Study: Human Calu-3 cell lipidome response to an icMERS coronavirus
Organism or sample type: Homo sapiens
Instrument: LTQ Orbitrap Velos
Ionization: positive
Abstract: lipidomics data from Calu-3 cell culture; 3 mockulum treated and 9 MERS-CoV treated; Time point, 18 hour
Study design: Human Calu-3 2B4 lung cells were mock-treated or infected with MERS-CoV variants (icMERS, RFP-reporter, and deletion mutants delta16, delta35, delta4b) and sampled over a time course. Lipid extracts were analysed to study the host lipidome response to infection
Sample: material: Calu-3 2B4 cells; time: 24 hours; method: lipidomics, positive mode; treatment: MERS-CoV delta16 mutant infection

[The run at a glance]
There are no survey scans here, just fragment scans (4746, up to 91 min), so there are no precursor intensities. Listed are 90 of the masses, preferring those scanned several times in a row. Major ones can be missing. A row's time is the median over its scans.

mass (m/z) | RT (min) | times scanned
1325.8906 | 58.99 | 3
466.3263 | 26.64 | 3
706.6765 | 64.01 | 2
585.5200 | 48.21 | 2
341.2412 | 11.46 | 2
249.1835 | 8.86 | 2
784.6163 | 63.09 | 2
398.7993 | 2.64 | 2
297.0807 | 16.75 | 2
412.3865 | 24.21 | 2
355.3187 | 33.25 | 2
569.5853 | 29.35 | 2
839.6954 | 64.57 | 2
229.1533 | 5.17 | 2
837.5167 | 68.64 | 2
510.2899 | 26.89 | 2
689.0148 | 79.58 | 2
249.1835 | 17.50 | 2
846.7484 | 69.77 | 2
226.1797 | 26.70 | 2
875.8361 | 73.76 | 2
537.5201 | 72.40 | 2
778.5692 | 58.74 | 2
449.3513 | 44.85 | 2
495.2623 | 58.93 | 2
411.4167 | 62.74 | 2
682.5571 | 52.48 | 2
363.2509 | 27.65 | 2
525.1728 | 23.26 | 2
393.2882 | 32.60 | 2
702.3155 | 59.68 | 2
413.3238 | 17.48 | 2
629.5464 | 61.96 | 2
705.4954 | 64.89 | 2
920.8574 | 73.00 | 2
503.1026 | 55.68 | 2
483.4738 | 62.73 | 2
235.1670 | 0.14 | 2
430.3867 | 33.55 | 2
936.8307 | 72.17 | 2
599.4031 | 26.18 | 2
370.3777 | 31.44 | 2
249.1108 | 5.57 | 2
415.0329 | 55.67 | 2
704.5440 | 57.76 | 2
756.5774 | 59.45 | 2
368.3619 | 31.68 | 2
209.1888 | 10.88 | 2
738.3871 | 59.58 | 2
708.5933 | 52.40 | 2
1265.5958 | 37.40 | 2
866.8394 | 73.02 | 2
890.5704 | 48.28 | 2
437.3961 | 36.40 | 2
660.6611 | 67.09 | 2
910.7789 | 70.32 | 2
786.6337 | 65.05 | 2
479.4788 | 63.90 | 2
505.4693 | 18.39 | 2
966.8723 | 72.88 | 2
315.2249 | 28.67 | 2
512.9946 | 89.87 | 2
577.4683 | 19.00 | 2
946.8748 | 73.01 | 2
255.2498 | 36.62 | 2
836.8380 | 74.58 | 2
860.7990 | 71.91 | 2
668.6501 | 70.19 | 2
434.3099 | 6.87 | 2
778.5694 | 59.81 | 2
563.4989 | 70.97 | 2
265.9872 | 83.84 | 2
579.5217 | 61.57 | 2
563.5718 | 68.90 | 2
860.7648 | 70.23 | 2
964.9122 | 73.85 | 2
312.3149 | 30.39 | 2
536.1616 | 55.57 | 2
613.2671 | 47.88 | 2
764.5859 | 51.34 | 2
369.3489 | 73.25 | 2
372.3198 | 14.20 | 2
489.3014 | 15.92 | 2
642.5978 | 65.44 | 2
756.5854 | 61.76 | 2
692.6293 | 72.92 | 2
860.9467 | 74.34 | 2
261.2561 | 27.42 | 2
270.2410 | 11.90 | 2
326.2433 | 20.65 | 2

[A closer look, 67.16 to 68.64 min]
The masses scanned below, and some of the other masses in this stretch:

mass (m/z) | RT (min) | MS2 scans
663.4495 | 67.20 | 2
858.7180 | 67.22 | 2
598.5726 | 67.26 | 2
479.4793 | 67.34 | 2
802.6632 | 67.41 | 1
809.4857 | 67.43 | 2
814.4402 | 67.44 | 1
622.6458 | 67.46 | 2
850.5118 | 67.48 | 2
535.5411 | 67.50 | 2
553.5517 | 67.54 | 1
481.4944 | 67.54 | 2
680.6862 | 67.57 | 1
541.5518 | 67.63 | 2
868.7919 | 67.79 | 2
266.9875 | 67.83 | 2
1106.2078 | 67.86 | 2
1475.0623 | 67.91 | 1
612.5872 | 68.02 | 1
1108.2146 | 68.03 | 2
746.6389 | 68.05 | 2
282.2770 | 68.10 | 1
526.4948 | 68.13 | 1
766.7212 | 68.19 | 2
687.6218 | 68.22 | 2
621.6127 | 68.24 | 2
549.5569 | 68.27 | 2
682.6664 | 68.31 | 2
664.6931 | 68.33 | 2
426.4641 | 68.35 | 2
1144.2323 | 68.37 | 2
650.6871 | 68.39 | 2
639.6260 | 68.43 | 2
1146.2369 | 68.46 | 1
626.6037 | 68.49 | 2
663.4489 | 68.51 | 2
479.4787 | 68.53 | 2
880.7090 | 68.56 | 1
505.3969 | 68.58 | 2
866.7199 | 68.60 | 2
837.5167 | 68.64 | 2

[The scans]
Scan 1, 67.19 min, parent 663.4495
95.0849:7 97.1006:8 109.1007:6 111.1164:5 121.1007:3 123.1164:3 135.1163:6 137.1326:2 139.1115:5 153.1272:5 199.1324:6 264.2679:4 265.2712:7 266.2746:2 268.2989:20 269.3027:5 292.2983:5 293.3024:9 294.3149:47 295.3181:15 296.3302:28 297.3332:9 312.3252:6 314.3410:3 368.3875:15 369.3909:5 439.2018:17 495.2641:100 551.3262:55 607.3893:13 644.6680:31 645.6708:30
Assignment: Assigned ions: 551.3262 C34H48O4P+, 495.2641 C30H40O4P+. [M+H]+ of C42H63O4P; a weak lead is Tris(2,4-di-tert-butylphenyl)phosphate, CC(C)(C)c1ccc(OP(=O)(Oc2ccc(C(C)(C)C)cc2C(C)(C)C)Oc2ccc(C(C)(C)C)cc2C(C)(C)C)c(C(C)(C)C)c1 or something close to it.

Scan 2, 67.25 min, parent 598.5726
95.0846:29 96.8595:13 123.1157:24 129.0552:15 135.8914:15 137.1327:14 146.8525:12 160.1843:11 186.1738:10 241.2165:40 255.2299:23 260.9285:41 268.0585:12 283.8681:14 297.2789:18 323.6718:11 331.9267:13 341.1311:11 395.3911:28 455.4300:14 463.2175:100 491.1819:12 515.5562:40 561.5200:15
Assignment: Best ion formula, uncertain: C37H76NO4+. This scan alone may not settle the call.

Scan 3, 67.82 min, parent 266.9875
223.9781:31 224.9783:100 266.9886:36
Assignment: Likely inorganic or metal-containing ion.

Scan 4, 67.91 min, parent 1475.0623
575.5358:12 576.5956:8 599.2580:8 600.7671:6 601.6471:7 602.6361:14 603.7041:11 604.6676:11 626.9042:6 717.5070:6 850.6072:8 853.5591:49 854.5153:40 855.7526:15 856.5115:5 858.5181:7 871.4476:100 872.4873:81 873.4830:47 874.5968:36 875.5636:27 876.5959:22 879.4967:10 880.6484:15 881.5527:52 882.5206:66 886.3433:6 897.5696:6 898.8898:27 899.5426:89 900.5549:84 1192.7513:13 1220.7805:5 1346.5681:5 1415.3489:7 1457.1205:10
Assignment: Best ion formula, uncertain: C81H154NO17P2+. This scan alone may not settle the call. Some main peaks are unassigned, so the spectrum may be mixed.

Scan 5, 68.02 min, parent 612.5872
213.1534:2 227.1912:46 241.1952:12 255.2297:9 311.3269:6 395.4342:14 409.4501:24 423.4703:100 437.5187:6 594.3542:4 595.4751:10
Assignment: Ion formula C38H78NO4+; adduct and structure open. This scan alone may not settle the call. Some main peaks are unassigned, so the spectrum may be mixed.

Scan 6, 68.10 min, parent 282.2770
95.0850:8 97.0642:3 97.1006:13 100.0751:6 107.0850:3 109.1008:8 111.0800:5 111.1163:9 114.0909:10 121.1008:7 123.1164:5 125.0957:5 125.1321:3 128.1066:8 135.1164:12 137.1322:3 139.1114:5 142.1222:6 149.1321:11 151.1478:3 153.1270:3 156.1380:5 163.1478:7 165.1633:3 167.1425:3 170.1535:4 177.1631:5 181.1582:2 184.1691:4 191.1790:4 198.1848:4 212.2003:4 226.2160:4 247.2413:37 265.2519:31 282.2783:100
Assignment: Assigned product ions: 265.2519 C18H33O+, 247.2413 C18H31+, 149.1321 C11H17+, 135.1164 C10H15+, 114.0909 C6H12NO+, 97.1006 C7H13+. Tentatively the lipid FA 18:1 amide (C18H35NO, [M+H]+).

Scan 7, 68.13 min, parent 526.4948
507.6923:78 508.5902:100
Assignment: Likely inorganic or metal-containing ion. This scan alone may not settle the call.

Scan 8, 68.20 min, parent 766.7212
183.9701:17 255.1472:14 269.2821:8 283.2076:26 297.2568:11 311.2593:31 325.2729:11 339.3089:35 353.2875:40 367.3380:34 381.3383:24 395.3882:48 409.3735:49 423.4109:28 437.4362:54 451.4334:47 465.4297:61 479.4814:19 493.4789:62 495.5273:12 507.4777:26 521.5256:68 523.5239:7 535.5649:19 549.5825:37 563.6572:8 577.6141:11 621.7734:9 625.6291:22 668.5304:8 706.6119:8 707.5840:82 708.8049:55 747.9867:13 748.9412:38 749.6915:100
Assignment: Best ion formula, uncertain: C48H96NO5+. This scan alone may not settle the call.

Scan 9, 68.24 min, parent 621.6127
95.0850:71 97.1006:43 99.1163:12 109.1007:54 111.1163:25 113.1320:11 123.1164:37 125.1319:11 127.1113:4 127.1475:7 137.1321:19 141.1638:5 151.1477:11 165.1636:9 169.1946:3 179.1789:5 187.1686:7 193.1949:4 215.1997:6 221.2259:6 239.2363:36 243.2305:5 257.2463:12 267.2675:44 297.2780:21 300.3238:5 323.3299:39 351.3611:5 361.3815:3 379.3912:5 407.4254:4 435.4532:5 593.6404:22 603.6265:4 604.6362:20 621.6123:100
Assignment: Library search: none. Tentative formulas, best first: C41H81O3+ 0.76. If right, neutral C41H80O3, [M+H]+. Low-mass fragments fit 123.1164 C9H15+, 111.1163 C8H15+, 109.1007 C8H13+, 97.1006 C7H13+, 95.0850 C7H11+.

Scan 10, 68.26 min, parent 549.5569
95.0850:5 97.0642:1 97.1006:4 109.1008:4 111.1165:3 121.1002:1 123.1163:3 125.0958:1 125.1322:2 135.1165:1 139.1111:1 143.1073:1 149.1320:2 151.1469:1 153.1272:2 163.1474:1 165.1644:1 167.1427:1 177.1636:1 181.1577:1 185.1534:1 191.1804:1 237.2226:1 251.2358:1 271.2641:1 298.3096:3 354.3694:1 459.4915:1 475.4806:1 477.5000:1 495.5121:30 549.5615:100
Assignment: Best ion formula, uncertain: C37H73O2+.

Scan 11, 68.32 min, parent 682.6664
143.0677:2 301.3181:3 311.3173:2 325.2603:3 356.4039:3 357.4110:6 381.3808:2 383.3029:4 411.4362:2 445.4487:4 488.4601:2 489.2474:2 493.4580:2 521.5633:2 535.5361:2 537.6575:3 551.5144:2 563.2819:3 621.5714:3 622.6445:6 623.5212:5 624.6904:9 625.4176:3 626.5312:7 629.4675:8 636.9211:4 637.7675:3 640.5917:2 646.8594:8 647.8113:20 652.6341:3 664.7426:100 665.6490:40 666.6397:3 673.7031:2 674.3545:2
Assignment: Best ion formula, uncertain: C43H88NO4+.

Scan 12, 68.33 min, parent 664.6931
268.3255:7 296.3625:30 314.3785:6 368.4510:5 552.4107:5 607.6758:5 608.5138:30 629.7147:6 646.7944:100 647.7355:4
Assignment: Ion formula C44H90NO2+; adduct and structure open. This scan alone may not settle the call. Some main peaks are unassigned, so the spectrum may be mixed.

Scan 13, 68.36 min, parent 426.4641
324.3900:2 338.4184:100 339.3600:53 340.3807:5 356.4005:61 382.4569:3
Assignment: Ion formula C28H60NO+; adduct and structure open. This scan alone may not settle the call.

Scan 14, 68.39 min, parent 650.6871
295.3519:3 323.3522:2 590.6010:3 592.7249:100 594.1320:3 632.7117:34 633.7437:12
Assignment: Likely inorganic or metal-containing ion.

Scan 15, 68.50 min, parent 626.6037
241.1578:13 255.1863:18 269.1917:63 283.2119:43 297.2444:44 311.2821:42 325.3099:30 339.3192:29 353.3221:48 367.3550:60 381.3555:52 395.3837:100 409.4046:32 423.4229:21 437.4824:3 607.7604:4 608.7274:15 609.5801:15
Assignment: Best ion formula, uncertain: C39H80NO4+.

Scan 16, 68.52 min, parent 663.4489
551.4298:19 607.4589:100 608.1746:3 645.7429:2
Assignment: Ion formula C42H64O4P+; adduct and structure open. This scan alone may not settle the call.

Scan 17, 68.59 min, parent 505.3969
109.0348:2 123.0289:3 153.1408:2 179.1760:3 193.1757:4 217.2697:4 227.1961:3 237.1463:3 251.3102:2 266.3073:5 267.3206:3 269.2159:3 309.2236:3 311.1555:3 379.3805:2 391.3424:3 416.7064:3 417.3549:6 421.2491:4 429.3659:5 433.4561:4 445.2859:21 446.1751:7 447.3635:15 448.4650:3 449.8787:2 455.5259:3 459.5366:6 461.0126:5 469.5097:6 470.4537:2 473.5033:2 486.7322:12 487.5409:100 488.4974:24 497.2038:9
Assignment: Best ion formula, uncertain: C30H53N2O4+. This scan alone may not settle the call. Some main peaks are unassigned, so the spectrum may be mixed.

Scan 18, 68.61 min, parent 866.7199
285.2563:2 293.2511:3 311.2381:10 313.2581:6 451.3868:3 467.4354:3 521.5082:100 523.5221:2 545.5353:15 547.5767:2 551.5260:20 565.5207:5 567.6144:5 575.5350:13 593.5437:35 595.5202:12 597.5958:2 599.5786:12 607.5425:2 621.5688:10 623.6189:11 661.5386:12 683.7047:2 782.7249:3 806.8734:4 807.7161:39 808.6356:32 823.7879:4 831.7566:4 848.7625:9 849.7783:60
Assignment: Ion formula C55H96NO6+; adduct and structure open. This scan alone may not settle the call.

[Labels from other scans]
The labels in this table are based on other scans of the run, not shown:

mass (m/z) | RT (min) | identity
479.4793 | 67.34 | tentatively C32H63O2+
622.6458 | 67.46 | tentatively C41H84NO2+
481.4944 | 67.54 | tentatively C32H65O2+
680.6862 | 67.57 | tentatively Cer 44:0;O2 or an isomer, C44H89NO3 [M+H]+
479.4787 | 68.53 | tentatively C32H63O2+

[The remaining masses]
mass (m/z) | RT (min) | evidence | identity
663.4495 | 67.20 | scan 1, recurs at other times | tentatively Tris(2,4-di-tert-butylphenyl)phosphate or an isomer, C42H63O4P [M+H]+, usually a lab contaminant (perhaps background, or a peak's tail)
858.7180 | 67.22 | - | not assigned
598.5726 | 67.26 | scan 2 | tentatively C37H76NO4+
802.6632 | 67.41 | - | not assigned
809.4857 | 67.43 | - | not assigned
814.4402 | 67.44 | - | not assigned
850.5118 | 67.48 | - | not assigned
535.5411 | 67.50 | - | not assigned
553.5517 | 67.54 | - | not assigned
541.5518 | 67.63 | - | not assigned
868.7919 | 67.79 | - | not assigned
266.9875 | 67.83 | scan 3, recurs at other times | probably an inorganic or metal-containing ion (perhaps background, or a peak's tail)
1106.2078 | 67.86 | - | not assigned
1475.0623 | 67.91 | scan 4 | tentatively C81H154NO17P2+ (the spectrum may be mixed)
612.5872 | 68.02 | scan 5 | probably C38H78NO4+ (the spectrum may be mixed)
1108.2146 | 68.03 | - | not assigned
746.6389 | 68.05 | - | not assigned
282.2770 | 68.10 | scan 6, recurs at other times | tentatively FA 18:1 amide, C18H35NO [M+H]+, usually a lab contaminant (perhaps background, or a peak's tail)
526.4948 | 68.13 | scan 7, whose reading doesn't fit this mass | not assigned
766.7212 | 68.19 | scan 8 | tentatively C48H96NO5+
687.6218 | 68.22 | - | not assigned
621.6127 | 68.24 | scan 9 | not assigned
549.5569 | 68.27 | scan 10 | tentatively C37H73O2+
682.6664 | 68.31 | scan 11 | tentatively C43H88NO4+
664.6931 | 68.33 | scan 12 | probably C44H90NO2+ (the spectrum may be mixed)
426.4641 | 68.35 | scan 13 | probably C28H60NO+
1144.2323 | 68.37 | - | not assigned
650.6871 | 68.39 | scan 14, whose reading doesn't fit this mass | not assigned
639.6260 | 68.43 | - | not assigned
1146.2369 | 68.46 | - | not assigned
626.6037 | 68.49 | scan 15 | tentatively C39H80NO4+
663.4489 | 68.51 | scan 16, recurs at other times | probably C42H64O4P+ (perhaps background, or a peak's tail)
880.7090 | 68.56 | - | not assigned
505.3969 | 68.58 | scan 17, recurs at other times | tentatively C30H53N2O4+ (the spectrum may be mixed) (perhaps background, or a peak's tail)
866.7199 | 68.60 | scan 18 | probably C55H96NO6+
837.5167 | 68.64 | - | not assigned